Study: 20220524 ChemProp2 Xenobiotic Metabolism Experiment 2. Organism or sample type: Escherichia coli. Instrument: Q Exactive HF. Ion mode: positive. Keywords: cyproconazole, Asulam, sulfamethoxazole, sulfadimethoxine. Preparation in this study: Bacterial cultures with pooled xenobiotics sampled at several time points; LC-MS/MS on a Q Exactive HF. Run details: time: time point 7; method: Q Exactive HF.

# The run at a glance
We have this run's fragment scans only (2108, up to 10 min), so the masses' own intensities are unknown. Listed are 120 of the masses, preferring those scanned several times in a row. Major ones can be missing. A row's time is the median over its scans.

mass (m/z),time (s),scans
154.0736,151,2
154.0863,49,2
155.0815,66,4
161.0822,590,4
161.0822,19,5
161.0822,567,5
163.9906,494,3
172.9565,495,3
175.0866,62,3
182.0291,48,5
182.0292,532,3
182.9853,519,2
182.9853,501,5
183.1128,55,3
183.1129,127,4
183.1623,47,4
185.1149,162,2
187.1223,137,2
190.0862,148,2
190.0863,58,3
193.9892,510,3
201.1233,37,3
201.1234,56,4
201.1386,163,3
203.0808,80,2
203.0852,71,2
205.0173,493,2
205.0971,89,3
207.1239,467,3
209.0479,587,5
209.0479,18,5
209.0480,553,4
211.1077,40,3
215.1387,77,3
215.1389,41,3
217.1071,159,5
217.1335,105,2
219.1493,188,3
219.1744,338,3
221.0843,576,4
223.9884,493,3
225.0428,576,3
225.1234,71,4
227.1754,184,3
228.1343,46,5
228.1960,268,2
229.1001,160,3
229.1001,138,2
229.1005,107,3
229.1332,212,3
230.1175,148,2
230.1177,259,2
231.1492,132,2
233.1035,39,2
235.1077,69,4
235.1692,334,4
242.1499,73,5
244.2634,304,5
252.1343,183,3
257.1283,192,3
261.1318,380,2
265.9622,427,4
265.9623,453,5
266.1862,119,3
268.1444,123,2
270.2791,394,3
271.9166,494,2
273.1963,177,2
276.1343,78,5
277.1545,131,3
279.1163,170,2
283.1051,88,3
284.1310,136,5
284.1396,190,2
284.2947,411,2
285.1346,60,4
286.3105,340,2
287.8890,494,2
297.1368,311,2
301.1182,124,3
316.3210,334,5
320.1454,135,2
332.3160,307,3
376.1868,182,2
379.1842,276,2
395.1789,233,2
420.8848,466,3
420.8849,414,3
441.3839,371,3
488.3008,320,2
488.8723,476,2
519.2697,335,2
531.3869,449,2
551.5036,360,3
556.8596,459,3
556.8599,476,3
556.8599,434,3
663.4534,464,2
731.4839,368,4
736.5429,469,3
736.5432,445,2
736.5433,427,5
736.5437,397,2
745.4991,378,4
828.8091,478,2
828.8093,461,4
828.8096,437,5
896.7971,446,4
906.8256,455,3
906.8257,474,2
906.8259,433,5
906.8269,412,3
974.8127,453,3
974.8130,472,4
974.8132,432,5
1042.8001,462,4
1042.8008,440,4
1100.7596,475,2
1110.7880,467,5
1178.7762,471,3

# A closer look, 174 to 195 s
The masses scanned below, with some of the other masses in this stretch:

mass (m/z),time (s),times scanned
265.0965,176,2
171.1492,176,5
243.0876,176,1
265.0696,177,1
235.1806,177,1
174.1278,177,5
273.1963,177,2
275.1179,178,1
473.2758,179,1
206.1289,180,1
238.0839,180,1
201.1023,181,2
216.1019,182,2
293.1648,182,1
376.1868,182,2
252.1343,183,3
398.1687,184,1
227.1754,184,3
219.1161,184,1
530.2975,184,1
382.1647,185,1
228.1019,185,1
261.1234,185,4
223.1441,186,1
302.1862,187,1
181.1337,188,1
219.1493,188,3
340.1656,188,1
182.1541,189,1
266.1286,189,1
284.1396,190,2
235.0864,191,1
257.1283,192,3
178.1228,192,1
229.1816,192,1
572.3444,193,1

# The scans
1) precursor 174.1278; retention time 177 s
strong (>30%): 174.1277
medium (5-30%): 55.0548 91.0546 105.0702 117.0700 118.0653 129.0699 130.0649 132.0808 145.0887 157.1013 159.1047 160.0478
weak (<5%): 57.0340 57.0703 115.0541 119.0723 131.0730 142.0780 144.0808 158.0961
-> Composition C12H16N+; not identified further.
Peaks:
  174.1277: C12H16N+ (precursor)
  159.1047: C11H13N+•
  158.0961: C11H12N+ (loss of CH4)
  157.1013: C12H13+ (loss of NH3)
  145.0887: C10H11N+•
  144.0808: C10H10N+ (loss of C2H6)
  142.0780: C11H10+•
  132.0808: C9H10N+ (loss of C3H6)
  131.0730: C9H9N+•
  130.0649: C9H8N+ (loss of C3H8)
  129.0699: C10H9+ (loss of C2H7N)
  118.0653: C8H8N+ (loss of C4H8)
  117.0700: C9H9+ (loss of C3H7N)
  115.0541: C9H7+ (loss of C3H9N)
  105.0702: C8H9+ (loss of C4H7N)
  91.0546: C7H7+ (loss of C5H9N)
  57.0703: C4H9+
  55.0548: C4H7+

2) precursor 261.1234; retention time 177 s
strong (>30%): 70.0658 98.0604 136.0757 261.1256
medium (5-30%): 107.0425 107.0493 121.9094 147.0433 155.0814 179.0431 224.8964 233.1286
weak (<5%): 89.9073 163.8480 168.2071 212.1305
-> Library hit: cyclo(tyrosyl-prolyl); C14H16N2O3; [M+H]+; O=C1C(Cc2ccc(O)cc2)N=C(O)C2CCCN12. Class: Carboxylic acids and derivatives.
Peaks:
  261.1256: C14H17N2O3+ (precursor)
  233.1286: C13H17N2O2+ (loss of CO)
  155.0814: C7H11N2O2+
  147.0433: C9H7O2+
  136.0757: C8H10NO+ tyrosine immonium
  107.0493: C7H7O+ hydroxybenzyl
  98.0604: C5H8NO+
  70.0658: C4H8N+ pyrrolinium (proline/pyrrolidine immonium)

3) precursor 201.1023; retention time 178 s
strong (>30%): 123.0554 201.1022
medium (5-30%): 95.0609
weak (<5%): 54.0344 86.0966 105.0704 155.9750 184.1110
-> Ion C12H13N2O+, likely [M+H]+ of C12H12N2O; structure open.
Chance of each structure for C12H12N2O [M+H]+:
  3-benzyl-5-methyl-1H-pyrazin-2-one, Cc1c[nH]c(=O)c(Cc2ccccc2)n1, p=0.19
  Cc1cnc(Cc2ccccc2)c(=O)[nH]1 (in silico), p=0.04
  something else, p=0.77
Peaks:
  201.1022: C12H13N2O+ (precursor)
  123.0554: C6H7N2O+ (loss of C6H6)
  95.0609: C5H7N2+

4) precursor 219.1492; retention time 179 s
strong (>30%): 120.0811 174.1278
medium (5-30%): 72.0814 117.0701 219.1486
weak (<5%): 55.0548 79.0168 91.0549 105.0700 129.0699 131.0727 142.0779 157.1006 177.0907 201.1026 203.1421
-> Composition C13H19N2O+; not identified further. Class: Carboxylic acids and derivatives.
Peaks:
  219.1486: C13H19N2O+ (precursor)
  174.1278: C12H16N+ (loss of CH3NO)
  120.0811: C8H10N+ (loss of C5H9NO)
  117.0701: C9H9+
  105.0700: C8H9+
  72.0814: C4H10N+

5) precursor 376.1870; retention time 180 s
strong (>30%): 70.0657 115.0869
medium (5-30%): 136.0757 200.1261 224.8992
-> Ion C19H26N3O5+, likely [M+H]+ of C19H25N3O5; structure open. Class: Carboxylic acids and derivatives.
Chance of each structure for C19H25N3O5 [M+H]+:
  CC(C)C(=O)C(=O)NC(Cc1ccc(O)cc1)C(=O)N1CCCC1C(N)=O (in silico), p=0.14
  something else, p=0.86
Peaks:
  136.0757: C8H10NO+
  115.0869: C5H11N2O+
  70.0657: C4H8N+

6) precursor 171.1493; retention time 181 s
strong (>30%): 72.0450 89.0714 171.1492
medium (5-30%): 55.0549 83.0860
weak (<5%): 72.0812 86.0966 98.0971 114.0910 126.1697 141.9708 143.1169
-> Ion C9H19N2O+, likely [M+H]+ of C9H18N2O; structure open.
Chance of each structure for C9H18N2O [M+H]+:
  3-Cyclohexyl-1,1-dimethylurea, CN(C)C(=O)NC1CCCCC1, p=0.38
  something else, p=0.62
Peaks:
  171.1492: C9H19N2O+ (precursor)
  89.0714: C3H9N2O+ (loss of C6H10)
  86.0966: C5H12N+ (loss of C4H7NO)
  83.0860: C6H11+ (loss of C3H8N2O)
  72.0450: C3H6NO+ (loss of C6H13N)
  55.0549: C4H7+

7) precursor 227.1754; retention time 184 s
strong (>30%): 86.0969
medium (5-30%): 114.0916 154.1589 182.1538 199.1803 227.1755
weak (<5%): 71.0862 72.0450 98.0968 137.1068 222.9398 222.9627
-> Composition C12H23N2O2+; not identified further. Class: Carboxylic acids and derivatives.
Peaks:
  227.1755: C12H23N2O2+ (precursor)
  199.1803: C11H23N2O+ (loss of CO)
  182.1538: C11H20NO+ (loss of CH3NO)
  154.1589: C10H20N+ (loss of C2H3NO2)
  114.0916: C6H12NO+
  86.0969: C5H12N+
  72.0450: C3H6NO+

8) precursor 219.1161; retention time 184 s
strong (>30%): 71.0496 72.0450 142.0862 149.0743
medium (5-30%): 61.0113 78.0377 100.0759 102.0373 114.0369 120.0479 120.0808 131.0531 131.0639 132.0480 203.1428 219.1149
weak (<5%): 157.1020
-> Ion C9H19N2O2S+, likely [M+H]+ of C9H18N2O2S; structure open.
Chance of each structure for C9H18N2O2S [M+H]+:
  CC(C)C(=O)NCCC(=O)NCCS (in silico), p=0.16
  N-[3-oxo-3-(2-sulfanylethylamino)propyl]butanamide, CCCC(=O)NCCC(=O)NCCS, p=0.08
  something else, p=0.76
Peaks:
  219.1149: C9H19N2O2S+ (precursor)
  149.0743: C5H13N2OS+ (loss of C4H6O)
  142.0862: C7H12NO2+ (loss of C2H7NS)
  132.0480: C5H10NOS+ (loss of C4H9NO)
  131.0639: C5H11N2S+ (loss of C4H8O2)
  131.0531: C6H11OS+ (loss of C3H8N2O)
  120.0808: C8H10N+
  120.0479: C4H10NOS+ (loss of C5H9NO)
  114.0369: C5H8NS+
  102.0373: C4H8NS+
  100.0759: C5H10NO+
  78.0377: C2H8NS+
  72.0450: C3H6NO+
  71.0496: C4H7O+
  61.0113: C2H5S+

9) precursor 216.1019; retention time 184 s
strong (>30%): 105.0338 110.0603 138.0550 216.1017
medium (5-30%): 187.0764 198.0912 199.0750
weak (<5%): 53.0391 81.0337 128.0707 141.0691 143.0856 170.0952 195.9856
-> Ion C13H14NO2+, likely [M+H]+ of C13H13NO2; structure open.
Chance of each structure for C13H13NO2 [M+H]+:
  5-phenacyl-2,3-dihydro-1H-pyridin-6-one, O=C1NCCC=C1CC(=O)c1ccccc1, p=0.50
  3-benzoyl-1-ethenylpyrrolidin-2-one, C=CN1CCC(C(=O)c2ccccc2)C1=O, p=0.06
  something else, p=0.44
Peaks:
  216.1017: C13H14NO2+ (precursor)
  199.0750: C13H11O2+ (loss of NH3)
  198.0912: C13H12NO+ (loss of H2O)
  187.0764: C12H11O2+ (loss of CH3N)
  138.0550: C7H8NO2+ (loss of C6H6)
  128.0707: C6H10NO2+ (loss of C7H4)
  110.0603: C6H8NO+
  105.0338: C7H5O+
  81.0337: C5H5O+

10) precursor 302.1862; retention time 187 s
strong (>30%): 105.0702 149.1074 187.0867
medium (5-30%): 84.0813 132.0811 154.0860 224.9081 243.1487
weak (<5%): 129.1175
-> Ion C17H24N3O2+, likely [M+H]+ of C17H23N3O2; structure open.
Peaks:
  243.1487: C15H19N2O+ (loss of C2H5NO)
  187.0867: C11H11N2O+
  154.0860: C8H12NO2+
  149.1074: C9H13N2+
  132.0811: C9H10N+
  105.0702: C8H9+
  84.0813: C5H10N+

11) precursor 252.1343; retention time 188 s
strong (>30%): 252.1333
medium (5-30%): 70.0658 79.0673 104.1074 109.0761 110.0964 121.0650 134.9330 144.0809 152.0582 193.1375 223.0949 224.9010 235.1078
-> Ion C12H18N3O3+, likely [M+H]+ of C12H17N3O3; structure open.
Peaks:
  252.1333: C12H18N3O3+ (precursor)
  235.1078: C12H15N2O3+ (loss of NH3)
  223.0949: C10H13N3O3+•
  152.0582: C7H8N2O2+•
  144.0809: C10H10N+
  121.0650: C8H9O+
  110.0964: C7H12N+
  109.0761: C6H9N2+
  104.1074: C5H14NO+
  70.0658: C4H8N+

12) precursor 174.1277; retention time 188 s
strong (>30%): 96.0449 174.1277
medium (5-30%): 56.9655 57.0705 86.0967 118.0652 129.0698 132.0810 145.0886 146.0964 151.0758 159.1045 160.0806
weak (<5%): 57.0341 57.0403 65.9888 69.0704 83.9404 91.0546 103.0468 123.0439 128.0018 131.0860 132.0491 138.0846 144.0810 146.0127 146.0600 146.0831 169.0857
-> Composition C12H16N+; not identified further.
Chance of each structure for C12H15N [M+H]+:
  2,2,4-Trimethyl-1,2-dihydroquinoline, CC1=CC(C)(C)Nc2ccccc21, p=0.38
  something else, p=0.62
Peaks:
  174.1277: C12H16N+ (precursor)
  159.1045: C11H13N+•
  146.0964: C10H12N+ (loss of C2H4)
  145.0886: C10H11N+•
  144.0810: C10H10N+ (loss of C2H6)
  132.0810: C9H10N+ (loss of C3H6)
  131.0860: C10H11+ (loss of C2H5N)
  129.0698: C10H9+ (loss of C2H7N)
  118.0652: C8H8N+ (loss of C4H8)
  91.0546: C7H7+ (loss of C5H9N)
  86.0967: C5H12N+ (loss of C7H4)
  69.0704: C5H9+
  57.0705: C4H9+

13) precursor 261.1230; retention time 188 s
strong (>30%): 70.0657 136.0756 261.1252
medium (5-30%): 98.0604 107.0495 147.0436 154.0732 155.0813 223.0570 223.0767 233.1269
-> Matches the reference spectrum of cyclo(tyrosyl-prolyl). Formula C14H16N2O3, ion [M+H]+, structure O=C1C(Cc2ccc(O)cc2)N=C(O)C2CCCN12. Stereochemistry is not determined.
Peaks:
  261.1252: C14H17N2O3+ (precursor)
  155.0813: C7H11N2O2+
  147.0436: C9H7O2+
  136.0756: C8H10NO+ tyrosine immonium
  107.0495: C7H7O+ hydroxybenzyl
  98.0604: C5H8NO+
  70.0657: C4H8N+ pyrrolinium (proline/pyrrolidine immonium)

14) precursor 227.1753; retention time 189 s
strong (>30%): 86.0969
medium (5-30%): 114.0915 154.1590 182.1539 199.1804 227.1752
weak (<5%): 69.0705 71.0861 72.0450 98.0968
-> Composition C12H23N2O2+; not identified further.
Peaks:
  227.1752: C12H23N2O2+ (precursor)
  199.1804: C11H23N2O+ (loss of CO)
  182.1539: C11H20NO+ (loss of CH3NO)
  154.1590: C10H20N+ (loss of C2H3NO2)
  114.0915: C6H12NO+
  86.0969: C5H12N+
  69.0705: C5H9+

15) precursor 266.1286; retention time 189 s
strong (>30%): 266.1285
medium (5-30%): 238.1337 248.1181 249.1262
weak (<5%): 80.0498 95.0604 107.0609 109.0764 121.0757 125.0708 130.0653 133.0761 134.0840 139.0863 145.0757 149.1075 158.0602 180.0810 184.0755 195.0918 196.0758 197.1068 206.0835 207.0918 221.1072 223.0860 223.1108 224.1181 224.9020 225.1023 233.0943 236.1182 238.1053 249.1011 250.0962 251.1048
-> Composition C16H16N3O+; not identified further.
Peaks:
  266.1285: C16H16N3O+ (precursor)
  251.1048: C15H13N3O+•
  249.1262: C16H15N3+•
  248.1181: C16H14N3+ (loss of H2O)
  238.1337: C15H16N3+ (loss of CO)
  236.1182: C15H14N3+ (loss of CH2O)
  225.1023: C14H13N2O+ (loss of C2H3N)
  224.1181: C14H14N3+ (loss of C2H2O)
  223.0860: C14H11N2O+ (loss of C2H5N)
  221.1072: C15H13N2+ (loss of CH3NO)
  207.0918: C14H11N2+ (loss of C2H5NO)
  197.1068: C13H13N2+ (loss of C3H3NO)
  196.0758: C13H10NO+ (loss of C3H6N2)
  184.0755: C12H10NO+ (loss of C4H6N2)
  180.0810: C13H10N+ (loss of C3H6N2O)
  145.0757: C9H9N2+
  139.0863: C7H11N2O+
  134.0840: C8H10N2+•
  133.0761: C8H9N2+
  130.0653: C9H8N+
  125.0708: C6H9N2O+
  121.0757: C7H9N2+
  109.0764: C6H9N2+
  107.0609: C6H7N2+
  80.0498: C5H6N+

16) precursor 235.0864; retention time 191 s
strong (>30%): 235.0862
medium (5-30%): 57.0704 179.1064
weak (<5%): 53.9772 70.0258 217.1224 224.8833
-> Tentative composition C15H11N2O+. A better scan would help confirm this.

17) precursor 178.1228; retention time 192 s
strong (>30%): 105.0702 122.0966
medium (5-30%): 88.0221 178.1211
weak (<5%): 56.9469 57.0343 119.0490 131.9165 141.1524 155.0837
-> [M+H]+ of C11H15NO, probably N-Phenethylpropionamide, CCC(=O)NCCc1ccccc1. Class: Benzene and substituted derivatives.
Chance of each structure for C11H15NO [M+H]+:
  N-Phenethylpropionamide, CCC(=O)NCCc1ccccc1, p=0.77
  something else, p=0.23
Peaks:
  178.1211: C11H16NO+ (precursor)
  122.0966: C8H12N+ (loss of C3H4O)
  105.0702: C8H9+ (loss of C3H7NO)

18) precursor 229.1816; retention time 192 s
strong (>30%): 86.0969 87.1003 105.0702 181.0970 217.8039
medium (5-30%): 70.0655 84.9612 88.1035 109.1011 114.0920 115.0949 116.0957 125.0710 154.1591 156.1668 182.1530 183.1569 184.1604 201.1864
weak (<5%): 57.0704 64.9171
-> Mass differences fit CO to 201.1864, CH3NO to 184.1604. Small ions: 154.1591 C10H20N+, 109.1011 C8H13+.

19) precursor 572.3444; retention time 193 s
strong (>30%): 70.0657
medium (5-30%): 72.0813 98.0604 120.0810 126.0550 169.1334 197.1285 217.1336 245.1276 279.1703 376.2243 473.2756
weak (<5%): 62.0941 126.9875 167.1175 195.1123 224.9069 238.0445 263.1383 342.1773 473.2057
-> [M+H]+ of C30H45N5O6; a weak lead is CC(C)CC(NC(=O)C(Cc1ccccc1)NC(=O)C1CCCN1C(=O)C1CCCN1C(=O)C(N)C(C)C)C(=O)O or something close to it.
Peaks:
  473.2756: C25H37N4O5+ (loss of C5H9NO)
  376.2243: C20H30N3O4+
  279.1703: C15H23N2O3+
  245.1276: C12H15N5O+•
  217.1336: C13H17N2O+
  197.1285: C10H17N2O2+
  169.1334: C9H17N2O+
  126.0550: C6H8NO2+
  120.0810: C8H10N+
  98.0604: C5H8NO+
  72.0813: C4H10N+
  70.0657: C4H8N+

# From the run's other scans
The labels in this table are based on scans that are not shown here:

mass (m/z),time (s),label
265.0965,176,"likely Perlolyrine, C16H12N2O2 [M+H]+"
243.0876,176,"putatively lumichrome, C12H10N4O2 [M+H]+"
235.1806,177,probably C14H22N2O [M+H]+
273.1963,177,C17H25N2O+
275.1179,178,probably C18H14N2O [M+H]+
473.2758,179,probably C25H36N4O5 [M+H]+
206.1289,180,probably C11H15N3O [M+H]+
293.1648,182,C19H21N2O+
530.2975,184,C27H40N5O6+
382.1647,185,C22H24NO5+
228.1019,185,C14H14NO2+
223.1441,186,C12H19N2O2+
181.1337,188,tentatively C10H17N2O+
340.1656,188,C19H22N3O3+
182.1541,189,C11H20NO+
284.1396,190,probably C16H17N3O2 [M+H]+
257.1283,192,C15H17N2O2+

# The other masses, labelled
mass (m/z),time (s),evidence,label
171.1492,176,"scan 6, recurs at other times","probably C9H18N2O [M+H]+ (perhaps background, or a peak's tail)"
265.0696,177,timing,probably [M+Na]+ of the molecule that gives 243.0876 (putatively lumichrome)
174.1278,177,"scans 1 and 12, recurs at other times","C12H16N+ (perhaps background, or a peak's tail)"
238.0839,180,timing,probably [M+Na]+ of the molecule that gives 216.1019 (C13H13NO2)
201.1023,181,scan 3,probably C12H12N2O [M+H]+
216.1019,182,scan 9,probably C13H13NO2 [M+H]+
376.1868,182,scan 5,probably C19H25N3O5 [M+H]+
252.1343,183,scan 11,probably C12H17N3O3 [M+H]+
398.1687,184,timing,probably [M+Na]+ of the molecule that gives 376.1868 (C19H25N3O5)
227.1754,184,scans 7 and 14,C12H23N2O2+
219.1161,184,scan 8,probably C9H18N2O2S [M+H]+
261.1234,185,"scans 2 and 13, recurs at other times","putatively cyclo(tyrosyl-prolyl), C14H16N2O3 [M+H]+ (perhaps background, or a peak's tail)"
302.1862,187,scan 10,probably C17H23N3O2 [M+H]+
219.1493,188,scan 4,C13H19N2O+
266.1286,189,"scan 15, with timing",probably [M+H-H2O]+ of the molecule that gives 284.1396 (C16H17N3O2)
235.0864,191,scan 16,tentatively C15H11N2O+
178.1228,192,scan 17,"likely N-Phenethylpropionamide, C11H15NO [M+H]+"
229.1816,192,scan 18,unlabelled
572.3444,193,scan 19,"tentatively CC(C)CC(NC(=O)C(Cc1ccccc1)NC(=O)C1CCCN1C(=O)C1CCCN1C(=O)C(N)C(C)C)C(=O)O or an isomer, C30H45N5O6 [M+H]+"

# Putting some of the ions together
- At 176 s, 2 masses probably come from one molecule, putatively lumichrome (C12H10N4O2): 243.0876 [M+H]+ and 265.0696 [M+Na]+.
- At 182 s, 2 masses probably come from one molecule, C13H13NO2: 216.1019 [M+H]+ and 238.0839 [M+Na]+.
- At 182 s, 2 masses probably come from one molecule, C19H25N3O5: 376.1868 [M+H]+ and 398.1687 [M+Na]+.
- At 190 s, 2 masses probably come from one molecule, C16H17N3O2: 284.1396 [M+H]+ and 266.1286 [M+H-H2O]+.